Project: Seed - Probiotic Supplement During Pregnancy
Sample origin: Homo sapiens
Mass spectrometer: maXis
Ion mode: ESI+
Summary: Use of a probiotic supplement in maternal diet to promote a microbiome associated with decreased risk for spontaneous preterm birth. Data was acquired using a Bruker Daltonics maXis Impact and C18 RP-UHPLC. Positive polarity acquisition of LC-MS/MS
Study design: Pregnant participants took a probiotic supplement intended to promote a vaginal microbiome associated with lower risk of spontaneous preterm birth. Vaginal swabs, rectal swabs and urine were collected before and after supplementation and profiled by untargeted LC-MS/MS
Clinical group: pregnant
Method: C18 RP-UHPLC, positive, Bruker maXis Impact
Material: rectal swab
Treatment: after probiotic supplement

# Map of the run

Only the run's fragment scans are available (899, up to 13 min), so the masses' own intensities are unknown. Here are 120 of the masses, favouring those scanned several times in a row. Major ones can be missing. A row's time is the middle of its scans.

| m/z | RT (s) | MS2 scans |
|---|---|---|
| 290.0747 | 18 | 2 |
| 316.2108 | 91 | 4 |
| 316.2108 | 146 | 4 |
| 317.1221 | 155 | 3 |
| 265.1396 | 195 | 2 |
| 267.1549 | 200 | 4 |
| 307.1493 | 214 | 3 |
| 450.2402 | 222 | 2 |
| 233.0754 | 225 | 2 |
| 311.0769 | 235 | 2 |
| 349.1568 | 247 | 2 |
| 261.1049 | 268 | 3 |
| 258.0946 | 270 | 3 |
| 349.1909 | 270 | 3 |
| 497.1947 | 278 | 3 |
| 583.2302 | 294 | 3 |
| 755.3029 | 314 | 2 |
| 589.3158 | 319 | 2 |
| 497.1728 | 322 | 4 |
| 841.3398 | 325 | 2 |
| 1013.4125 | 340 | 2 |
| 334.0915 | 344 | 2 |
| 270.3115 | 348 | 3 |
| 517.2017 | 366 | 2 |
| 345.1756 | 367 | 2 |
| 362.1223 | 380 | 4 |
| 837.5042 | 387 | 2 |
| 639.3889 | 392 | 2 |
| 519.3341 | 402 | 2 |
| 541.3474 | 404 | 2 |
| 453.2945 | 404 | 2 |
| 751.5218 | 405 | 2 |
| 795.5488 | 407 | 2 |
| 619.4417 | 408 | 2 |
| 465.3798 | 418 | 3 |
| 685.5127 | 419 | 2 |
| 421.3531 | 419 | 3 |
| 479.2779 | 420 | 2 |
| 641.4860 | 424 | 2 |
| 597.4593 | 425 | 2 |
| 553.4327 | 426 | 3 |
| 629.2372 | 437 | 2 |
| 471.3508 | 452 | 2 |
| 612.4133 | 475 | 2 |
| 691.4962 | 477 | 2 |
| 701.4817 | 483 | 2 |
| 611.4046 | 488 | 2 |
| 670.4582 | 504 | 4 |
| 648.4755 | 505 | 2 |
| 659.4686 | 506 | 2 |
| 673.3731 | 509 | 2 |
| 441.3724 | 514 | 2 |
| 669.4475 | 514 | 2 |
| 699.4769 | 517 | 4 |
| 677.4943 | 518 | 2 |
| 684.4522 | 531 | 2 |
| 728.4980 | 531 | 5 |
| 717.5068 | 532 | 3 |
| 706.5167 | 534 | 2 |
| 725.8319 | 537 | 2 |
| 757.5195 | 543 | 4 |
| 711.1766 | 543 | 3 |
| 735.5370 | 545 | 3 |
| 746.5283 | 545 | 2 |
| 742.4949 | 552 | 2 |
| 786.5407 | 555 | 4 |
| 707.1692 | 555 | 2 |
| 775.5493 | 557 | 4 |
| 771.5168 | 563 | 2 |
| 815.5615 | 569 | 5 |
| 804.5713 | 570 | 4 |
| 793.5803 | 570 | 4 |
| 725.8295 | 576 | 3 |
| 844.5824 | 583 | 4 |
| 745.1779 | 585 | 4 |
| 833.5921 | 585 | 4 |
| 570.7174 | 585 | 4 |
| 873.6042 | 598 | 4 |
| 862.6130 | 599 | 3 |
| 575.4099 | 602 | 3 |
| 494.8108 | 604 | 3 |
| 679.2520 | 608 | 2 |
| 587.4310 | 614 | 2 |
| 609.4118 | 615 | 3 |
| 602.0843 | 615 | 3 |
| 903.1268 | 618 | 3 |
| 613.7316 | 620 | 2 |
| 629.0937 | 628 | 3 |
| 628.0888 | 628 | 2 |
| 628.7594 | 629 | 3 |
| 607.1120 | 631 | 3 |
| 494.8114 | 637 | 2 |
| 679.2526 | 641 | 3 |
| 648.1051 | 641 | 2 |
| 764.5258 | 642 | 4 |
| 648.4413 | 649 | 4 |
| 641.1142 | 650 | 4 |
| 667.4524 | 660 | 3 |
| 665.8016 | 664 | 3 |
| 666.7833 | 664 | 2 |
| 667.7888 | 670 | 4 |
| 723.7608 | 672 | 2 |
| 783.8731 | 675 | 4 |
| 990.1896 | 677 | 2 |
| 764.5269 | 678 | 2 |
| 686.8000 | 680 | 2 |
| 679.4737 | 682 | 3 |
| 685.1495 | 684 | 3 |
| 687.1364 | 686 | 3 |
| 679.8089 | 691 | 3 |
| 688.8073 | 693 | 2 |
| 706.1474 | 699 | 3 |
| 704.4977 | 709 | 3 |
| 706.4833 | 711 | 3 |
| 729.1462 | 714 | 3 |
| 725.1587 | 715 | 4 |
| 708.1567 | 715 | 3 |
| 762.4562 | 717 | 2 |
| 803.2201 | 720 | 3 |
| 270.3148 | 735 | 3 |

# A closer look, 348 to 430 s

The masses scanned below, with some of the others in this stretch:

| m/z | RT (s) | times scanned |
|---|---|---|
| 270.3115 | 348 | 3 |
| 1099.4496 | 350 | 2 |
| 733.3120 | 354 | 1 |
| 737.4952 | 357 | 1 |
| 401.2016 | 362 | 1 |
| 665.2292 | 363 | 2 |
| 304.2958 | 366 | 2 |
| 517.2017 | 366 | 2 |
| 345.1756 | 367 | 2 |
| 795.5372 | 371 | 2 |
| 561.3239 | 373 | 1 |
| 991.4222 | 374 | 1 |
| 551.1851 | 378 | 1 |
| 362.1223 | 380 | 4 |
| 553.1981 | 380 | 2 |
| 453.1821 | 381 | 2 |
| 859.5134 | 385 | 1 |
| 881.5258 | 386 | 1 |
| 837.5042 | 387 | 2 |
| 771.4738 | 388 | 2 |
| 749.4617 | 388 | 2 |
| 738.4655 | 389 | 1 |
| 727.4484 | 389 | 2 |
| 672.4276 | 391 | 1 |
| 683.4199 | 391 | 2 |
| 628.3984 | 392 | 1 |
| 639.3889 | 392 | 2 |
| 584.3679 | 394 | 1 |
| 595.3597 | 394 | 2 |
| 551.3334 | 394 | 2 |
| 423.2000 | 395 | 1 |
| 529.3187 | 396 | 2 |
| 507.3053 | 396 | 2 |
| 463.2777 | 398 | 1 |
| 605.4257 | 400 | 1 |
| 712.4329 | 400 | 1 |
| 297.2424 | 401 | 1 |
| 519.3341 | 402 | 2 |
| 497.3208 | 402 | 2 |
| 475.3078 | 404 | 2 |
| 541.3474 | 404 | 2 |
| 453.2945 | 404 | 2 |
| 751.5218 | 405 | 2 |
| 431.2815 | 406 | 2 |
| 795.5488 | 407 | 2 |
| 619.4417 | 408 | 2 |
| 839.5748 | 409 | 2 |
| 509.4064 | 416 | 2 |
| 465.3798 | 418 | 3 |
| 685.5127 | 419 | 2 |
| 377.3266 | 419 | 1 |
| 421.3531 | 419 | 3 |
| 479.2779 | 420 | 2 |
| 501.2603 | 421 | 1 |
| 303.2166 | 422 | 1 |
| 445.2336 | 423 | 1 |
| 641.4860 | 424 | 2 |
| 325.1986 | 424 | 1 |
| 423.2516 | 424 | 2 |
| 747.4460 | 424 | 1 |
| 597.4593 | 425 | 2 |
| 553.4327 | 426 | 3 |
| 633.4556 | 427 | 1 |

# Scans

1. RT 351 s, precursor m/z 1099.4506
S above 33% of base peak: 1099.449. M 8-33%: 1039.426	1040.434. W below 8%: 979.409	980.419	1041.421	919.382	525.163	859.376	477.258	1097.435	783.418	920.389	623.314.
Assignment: Precursor loses C2H4O2 to 1039.426, C6H12O6 to 919.382.

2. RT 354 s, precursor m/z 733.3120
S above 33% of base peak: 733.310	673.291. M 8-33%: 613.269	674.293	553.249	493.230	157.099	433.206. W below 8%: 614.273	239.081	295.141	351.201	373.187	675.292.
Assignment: Precursor loses C2H4O2 to 673.291, C6H12O6 to 553.249.

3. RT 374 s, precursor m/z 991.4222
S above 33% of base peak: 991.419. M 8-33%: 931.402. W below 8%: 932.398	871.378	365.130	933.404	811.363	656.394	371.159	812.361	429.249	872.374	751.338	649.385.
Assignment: Precursor loses C2H4O2 to 931.402, C6H12O6 to 811.363.

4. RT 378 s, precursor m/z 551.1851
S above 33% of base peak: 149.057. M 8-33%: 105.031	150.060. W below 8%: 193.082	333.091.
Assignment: Tentative composition C30H31O10+. A better scan would help confirm this. Much of the strong signal is not assigned to this ion.

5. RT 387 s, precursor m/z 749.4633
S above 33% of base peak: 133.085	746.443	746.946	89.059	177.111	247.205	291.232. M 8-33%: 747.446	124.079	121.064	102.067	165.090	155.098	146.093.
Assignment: Low-mass fragments fit 89.059 C4H9O2+.

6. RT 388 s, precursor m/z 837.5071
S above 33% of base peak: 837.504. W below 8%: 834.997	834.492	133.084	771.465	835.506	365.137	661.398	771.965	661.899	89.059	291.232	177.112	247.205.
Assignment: Assigned product ions: 661.398 C30H61O15+, 291.232 C19H31O2+, 89.059 C4H9O2+. Tentative composition C38H77O19+.

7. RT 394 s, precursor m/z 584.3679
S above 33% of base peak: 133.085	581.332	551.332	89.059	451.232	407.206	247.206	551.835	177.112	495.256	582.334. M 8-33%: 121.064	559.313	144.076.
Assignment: Low-mass fragments fit 89.059 C4H9O2+.

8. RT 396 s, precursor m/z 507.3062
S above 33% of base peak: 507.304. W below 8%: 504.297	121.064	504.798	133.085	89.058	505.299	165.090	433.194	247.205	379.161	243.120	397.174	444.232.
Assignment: Low-mass fragments fit 89.058 C4H9O2+.

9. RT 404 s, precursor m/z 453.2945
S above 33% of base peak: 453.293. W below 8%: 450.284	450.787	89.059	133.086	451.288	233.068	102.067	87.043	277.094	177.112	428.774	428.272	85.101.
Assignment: Low-mass fragments fit 89.059 C4H9O2+, 87.043 C4H7O2+, 85.101 C6H13+.

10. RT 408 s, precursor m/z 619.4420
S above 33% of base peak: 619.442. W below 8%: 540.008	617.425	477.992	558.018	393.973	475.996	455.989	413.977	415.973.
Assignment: Tentative composition C31H64NaO10+. This ion alone may not settle the call.

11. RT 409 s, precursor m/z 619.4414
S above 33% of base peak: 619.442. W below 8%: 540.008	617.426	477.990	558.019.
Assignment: Tentative composition C31H64NaO10+. This ion alone may not settle the call.

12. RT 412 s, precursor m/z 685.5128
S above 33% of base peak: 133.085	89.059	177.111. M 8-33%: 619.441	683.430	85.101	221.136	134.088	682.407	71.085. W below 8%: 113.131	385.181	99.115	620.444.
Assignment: Assigned ions: 619.441 C33H63O10+, 177.111 C8H17O4+, 133.085 C6H13O3+, 89.059 C4H9O2+. Likely formula C35H72O12 ([M+H]+, ion C35H73O12+). Confidence 0.89. Likely class: Organooxygen compounds.
Possible structures for C35H72O12 [M+H]+ (probability): CCCCCCCCCCCCCOCCOCCOCCOCCOCCOCCOCCOCCOCCOCCOCCO: 42%; CC(C)CCCCCCCCCCOCCOCCOCCOCCOCCOCCOCCOCCOCCOCCOCCO: 5%; other: 53%

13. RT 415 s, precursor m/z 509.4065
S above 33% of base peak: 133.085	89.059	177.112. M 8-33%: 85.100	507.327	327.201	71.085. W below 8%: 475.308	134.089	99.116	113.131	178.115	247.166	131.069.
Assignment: Fragment formulas: 327.201 C14H31O8+, 99.116 C7H15+, 85.100 C6H13+, 71.085 C5H11+. Tentative composition C27H57O8+. Confidence 0.52.
Possible structures for C27H56O8 [M+H]+ (probability): CCCCCCCCCCCCCOCCOCCOCCOCCOCCOCCOCCO: 21%; CC(C)CCCCCCCCCCOCCOCCOCCOCCOCCOCCOCCO: 4%; other: 75%

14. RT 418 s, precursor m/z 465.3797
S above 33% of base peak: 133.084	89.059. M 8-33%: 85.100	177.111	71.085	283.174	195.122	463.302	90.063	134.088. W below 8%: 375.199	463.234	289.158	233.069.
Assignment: Tentatively CCCCCCCCCCCCCOCCOCCOCCOCCOCCOCCO or a related isomer (C25H52O7, [M+H]+). Confidence 0.50. Likely class: Organooxygen compounds.
Possible structures for C25H52O7 [M+H]+ (probability): CCCCCCCCCCCCCOCCOCCOCCOCCOCCOCCO: 42%; CC(C)CCCCCCCCCCOCCOCCOCCOCCOCCOCCO: 5%; other: 53%

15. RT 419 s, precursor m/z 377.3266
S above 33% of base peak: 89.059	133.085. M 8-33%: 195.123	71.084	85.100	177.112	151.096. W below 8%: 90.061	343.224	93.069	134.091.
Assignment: Likely formula C21H44O5 ([M+H]+, ion C21H45O5+). Confidence 0.73.
Possible structures for C21H44O5 [M+H]+ (probability): 2-[2-[2-(2-tridecoxyethoxy)ethoxy]ethoxy]ethanol, CCCCCCCCCCCCCOCCOCCOCCOCCO: 44%; other: 56%

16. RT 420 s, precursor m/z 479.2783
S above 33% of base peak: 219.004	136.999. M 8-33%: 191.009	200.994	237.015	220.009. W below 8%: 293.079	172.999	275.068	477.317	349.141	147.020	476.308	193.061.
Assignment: Candidate ion formulas, none certain: C23H44O8P+ 0.47.

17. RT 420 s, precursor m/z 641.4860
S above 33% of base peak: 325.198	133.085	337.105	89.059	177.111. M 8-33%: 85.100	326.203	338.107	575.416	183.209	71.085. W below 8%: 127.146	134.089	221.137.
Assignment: Composition C33H69O11+; not identified further. Confidence 0.92. Likely class: Organooxygen compounds.

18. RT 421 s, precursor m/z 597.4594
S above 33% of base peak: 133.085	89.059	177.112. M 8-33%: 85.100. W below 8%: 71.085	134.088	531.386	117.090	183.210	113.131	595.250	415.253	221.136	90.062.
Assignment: Likely formula C31H64O10 ([M+H]+, ion C31H65O10+). Confidence 0.81. Likely class: Organooxygen compounds.
Possible structures for C31H64O10 [M+H]+ (probability): CCCCCCCCCCCCCOCCOCCOCCOCCOCCOCCOCCOCCOCCO: 35%; CCCCCCCCCCC(C)COCCOCCOCCOCCOCCOCCOCCOCCOCCO: 4%; CC(C)CCCCCCCCCCOCCOCCOCCOCCOCCOCCOCCOCCOCCO: 4%; CCCCCCCC(CCCCC)OCCOCCOCCOCCOCCOCCOCCOCCOCCO: 3%; other: 54%

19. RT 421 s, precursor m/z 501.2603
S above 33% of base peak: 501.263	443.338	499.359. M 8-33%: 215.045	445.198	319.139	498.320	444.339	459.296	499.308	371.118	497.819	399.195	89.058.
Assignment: Precursor loses C4H8 to 445.198. Low-mass fragments fit 89.058 C4H9O2+.

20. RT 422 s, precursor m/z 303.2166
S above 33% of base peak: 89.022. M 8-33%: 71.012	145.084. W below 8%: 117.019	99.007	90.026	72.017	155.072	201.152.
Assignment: Tentatively dibutyl 2-butoxybutanedioate, CCCCOC(=O)CC(OCCCC)C(=O)OCCCC (C16H30O5, [M+H]+). Confidence 0.59.
Possible structures for C16H30O5 [M+H]+ (probability): dibutyl 2-butoxybutanedioate, CCCCOC(=O)CC(OCCCC)C(=O)OCCCC: 59%; bis(2-methylpropyl) 2-(2-methylpropoxy)butanedioate, CC(C)COC(=O)CC(OCC(C)C)C(=O)OCC(C)C: 9%; other: 32%

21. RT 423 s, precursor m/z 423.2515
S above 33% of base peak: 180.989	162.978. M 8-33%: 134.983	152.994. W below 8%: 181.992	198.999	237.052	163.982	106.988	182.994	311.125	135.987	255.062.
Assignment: Tentatively dibutyl 2-dibutoxyphosphorylbutanedioate, CCCCOC(=O)CC(C(=O)OCCCC)P(=O)(OCCCC)OCCCC (C20H39O7P, [M+H]+). Confidence 0.64. Likely class: Organic phosphonic acids and derivatives.
Possible structures for C20H39O7P [M+H]+ (probability): dibutyl 2-dibutoxyphosphorylbutanedioate, CCCCOC(=O)CC(C(=O)OCCCC)P(=O)(OCCCC)OCCCC: 64%; other: 36%

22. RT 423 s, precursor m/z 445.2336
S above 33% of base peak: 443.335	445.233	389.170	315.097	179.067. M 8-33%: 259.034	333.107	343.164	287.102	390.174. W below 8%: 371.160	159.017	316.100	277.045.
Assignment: Comes out with scan 21, and the two masses fit one molecule, C20H39O7P, as [M+H]+ there and [M+Na]+ here. That would make the ion C20H39NaO7P+.

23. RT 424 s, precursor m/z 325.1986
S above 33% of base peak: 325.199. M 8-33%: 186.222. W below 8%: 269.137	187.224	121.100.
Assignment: Comes out with scan 20, and the two masses fit one molecule, C16H30O5, as [M+H]+ there and [M+Na]+ here. So this ion is probably C16H30NaO5+.

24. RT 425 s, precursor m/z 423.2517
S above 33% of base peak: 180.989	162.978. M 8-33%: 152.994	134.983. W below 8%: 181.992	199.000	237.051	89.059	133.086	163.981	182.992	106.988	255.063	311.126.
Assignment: Tentatively dibutyl 2-dibutoxyphosphorylbutanedioate, CCCCOC(=O)CC(C(=O)OCCCC)P(=O)(OCCCC)OCCCC (C20H39O7P, [M+H]+). A better scan would help confirm this. Confidence 0.58.
Possible structures for C20H39O7P [M+H]+ (probability): dibutyl 2-dibutoxyphosphorylbutanedioate, CCCCOC(=O)CC(C(=O)OCCCC)P(=O)(OCCCC)OCCCC: 58%; other: 42%

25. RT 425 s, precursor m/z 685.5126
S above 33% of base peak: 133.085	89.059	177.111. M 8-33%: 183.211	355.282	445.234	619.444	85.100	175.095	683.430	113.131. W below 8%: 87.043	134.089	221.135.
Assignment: Likely formula C35H72O12 ([M+H]+, ion C35H73O12+). Confidence 0.88. Likely class: Organooxygen compounds.
Possible structures for C35H72O12 [M+H]+ (probability): CCCCCCCCCCCCCOCCOCCOCCOCCOCCOCCOCCOCCOCCOCCOCCO: 42%; CC(C)CCCCCCCCCCOCCOCCOCCOCCOCCOCCOCCOCCOCCOCCOCCO: 5%; other: 53%

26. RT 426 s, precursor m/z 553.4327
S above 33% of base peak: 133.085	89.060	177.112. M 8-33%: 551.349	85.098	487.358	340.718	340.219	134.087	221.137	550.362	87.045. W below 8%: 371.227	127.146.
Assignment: Peaks explained: 487.358 C27H51O7+, 221.137 C10H21O5+, 177.112 C8H17O4+, 133.085 C6H13O3+, 89.060 C4H9O2+, 87.045 C4H7O2+. Likely formula C29H60O9 ([M+H]+, ion C29H61O9+). Confidence 0.78.
Possible structures for C29H60O9 [M+H]+ (probability): CCCCCCCCCCCC(C)OCCOCCOCCOCCOCCOCCOCCOCCO: 14%; CCCCCCCCCCCCCOCCOCCOCCOCCOCCOCCOCCOCCO: 11%; other: 75%

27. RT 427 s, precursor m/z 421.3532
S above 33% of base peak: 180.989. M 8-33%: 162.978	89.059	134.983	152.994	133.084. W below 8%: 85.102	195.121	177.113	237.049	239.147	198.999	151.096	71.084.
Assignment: Assigned ions: 239.147 C10H23O6+, 195.121 C8H19O5+, 85.102 C6H13+. Tentative composition C23H49O6+. Much of the strong signal is not assigned to this ion.

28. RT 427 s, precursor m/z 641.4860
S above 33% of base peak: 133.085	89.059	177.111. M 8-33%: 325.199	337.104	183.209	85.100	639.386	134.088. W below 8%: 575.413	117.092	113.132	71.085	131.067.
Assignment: Assigned ions: 183.209 C13H27+, 177.111 C8H17O4+, 133.085 C6H13O3+, 89.059 C4H9O2+. Likely formula C33H68O11 ([M+H]+, ion C33H69O11+). Confidence 0.76. Likely class: Organooxygen compounds.
Possible structures for C33H68O11 [M+H]+ (probability): C13-Alcohol-10-ethoxylate, CCCCCCCCCCCCCOCCOCCOCCOCCOCCOCCOCCOCCOCCOCCO: 44%; CC(C)CCCCCCCCCCOCCOCCOCCOCCOCCOCCOCCOCCOCCOCCO: 5%; other: 51%

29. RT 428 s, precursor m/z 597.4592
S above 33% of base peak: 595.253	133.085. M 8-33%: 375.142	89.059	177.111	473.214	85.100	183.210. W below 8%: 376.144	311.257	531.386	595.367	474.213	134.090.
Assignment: Tentative composition C31H65O10+. A better scan would help confirm this. Much of the strong signal is not assigned to this ion.

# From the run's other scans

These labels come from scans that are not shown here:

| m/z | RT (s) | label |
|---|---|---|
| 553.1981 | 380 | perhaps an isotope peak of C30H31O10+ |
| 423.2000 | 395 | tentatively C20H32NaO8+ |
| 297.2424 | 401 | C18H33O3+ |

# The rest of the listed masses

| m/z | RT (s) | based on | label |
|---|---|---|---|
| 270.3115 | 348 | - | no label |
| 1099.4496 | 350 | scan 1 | no label |
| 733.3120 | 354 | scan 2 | no label |
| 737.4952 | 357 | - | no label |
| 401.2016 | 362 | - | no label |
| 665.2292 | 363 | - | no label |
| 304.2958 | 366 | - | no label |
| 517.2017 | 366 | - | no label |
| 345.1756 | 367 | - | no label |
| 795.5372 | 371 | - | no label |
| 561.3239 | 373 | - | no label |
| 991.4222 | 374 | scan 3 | no label |
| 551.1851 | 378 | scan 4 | tentatively C30H31O10+ (the spectrum may be mixed) |
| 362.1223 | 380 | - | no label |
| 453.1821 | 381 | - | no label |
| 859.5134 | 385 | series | probably a PEG-type polymer or detergent, in a series 44.026 Da apart in neutral mass |
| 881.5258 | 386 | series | probably a PEG-type polymer or detergent, in a series 44.026 Da apart in neutral mass |
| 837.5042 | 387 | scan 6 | tentatively C38H77O19+, in a PEG-type series, so probably a contaminant |
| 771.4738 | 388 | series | probably a PEG-type polymer or detergent, in a series 44.026 Da apart in neutral mass |
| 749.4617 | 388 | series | probably a PEG-type polymer or detergent, in a series 44.026 Da apart in neutral mass |
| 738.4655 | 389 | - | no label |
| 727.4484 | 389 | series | probably a PEG-type polymer or detergent, in a series 44.026 Da apart in neutral mass |
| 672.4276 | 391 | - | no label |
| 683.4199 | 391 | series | probably a PEG-type polymer or detergent, in a series 44.026 Da apart in neutral mass |
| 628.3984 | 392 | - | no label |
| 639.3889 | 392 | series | probably a PEG-type polymer or detergent, in a series 44.026 Da apart in neutral mass |
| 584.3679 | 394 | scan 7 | no label |
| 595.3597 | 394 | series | probably a PEG-type polymer or detergent, in a series 44.026 Da apart in neutral mass |
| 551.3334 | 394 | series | probably a PEG-type polymer or detergent, in a series 44.026 Da apart in neutral mass |
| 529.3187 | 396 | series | probably a PEG-type polymer or detergent, in a series 44.026 Da apart in neutral mass |
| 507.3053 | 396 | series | probably a PEG-type polymer or detergent, in a series 44.026 Da apart in neutral mass |
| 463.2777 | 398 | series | probably a PEG-type polymer or detergent, in a series 44.026 Da apart in neutral mass |
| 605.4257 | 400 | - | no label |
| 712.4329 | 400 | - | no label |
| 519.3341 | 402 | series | probably a PEG-type polymer or detergent, in a series 44.026 Da apart in neutral mass |
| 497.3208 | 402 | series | probably a PEG-type polymer or detergent, in a series 44.026 Da apart in neutral mass |
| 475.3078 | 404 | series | probably a PEG-type polymer or detergent, in a series 44.026 Da apart in neutral mass |
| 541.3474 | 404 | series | probably a PEG-type polymer or detergent, in a series 44.026 Da apart in neutral mass |
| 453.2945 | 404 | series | probably a PEG-type polymer or detergent, in a series 44.026 Da apart in neutral mass |
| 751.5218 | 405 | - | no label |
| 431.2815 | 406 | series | probably a PEG-type polymer or detergent, in a series 44.026 Da apart in neutral mass |
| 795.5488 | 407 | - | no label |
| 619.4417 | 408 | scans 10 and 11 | tentatively C31H64NaO10+ |
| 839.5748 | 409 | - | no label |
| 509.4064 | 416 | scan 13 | tentatively C27H57O8+, in a PEG-type series, so probably a contaminant |
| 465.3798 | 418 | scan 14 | tentatively CCCCCCCCCCCCCOCCOCCOCCOCCOCCOCCO or an isomer, C25H52O7 [M+H]+, usually a lab contaminant |
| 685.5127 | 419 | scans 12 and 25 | probably C35H72O12 [M+H]+, in a PEG-type series, so probably a contaminant |
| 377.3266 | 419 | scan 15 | probably C21H44O5 [M+H]+, in a PEG-type series, so probably a contaminant |
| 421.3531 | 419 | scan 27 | tentatively C23H49O6+ (the spectrum may be mixed), in a PEG-type series, so probably a contaminant |
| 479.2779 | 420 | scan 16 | no label |
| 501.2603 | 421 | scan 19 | no label |
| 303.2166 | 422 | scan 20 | tentatively dibutyl 2-butoxybutanedioate, C16H30O5 [M+H]+, usually a lab contaminant |
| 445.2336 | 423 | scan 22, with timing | probably [M+Na]+ of the molecule that gives 423.2516 (tentatively dibutyl 2-dibutoxyphosphorylbutanedioate), usually a lab contaminant |
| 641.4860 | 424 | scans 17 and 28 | probably C33H68O11 [M+H]+, in a PEG-type series, so probably a contaminant |
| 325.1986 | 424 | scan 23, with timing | probably [M+Na]+ of the molecule that gives 303.2166 (tentatively dibutyl 2-butoxybutanedioate), usually a lab contaminant |
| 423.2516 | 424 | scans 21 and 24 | tentatively dibutyl 2-dibutoxyphosphorylbutanedioate, C20H39O7P [M+H]+, usually a lab contaminant |
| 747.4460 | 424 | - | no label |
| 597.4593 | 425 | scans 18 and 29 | probably C31H64O10 [M+H]+, in a PEG-type series, so probably a contaminant |
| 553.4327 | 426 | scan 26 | probably C29H60O9 [M+H]+, in a PEG-type series, so probably a contaminant |
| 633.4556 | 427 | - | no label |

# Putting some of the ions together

- At 422 s, 2 masses probably come from one molecule, tentatively dibutyl 2-butoxybutanedioate (C16H30O5), usually a lab contaminant: 303.2166 [M+H]+ and 325.1986 [M+Na]+.
- At 424 s, 2 masses probably come from one molecule, tentatively dibutyl 2-dibutoxyphosphorylbutanedioate (C20H39O7P), usually a lab contaminant: 423.2516 [M+H]+ and 445.2336 [M+Na]+.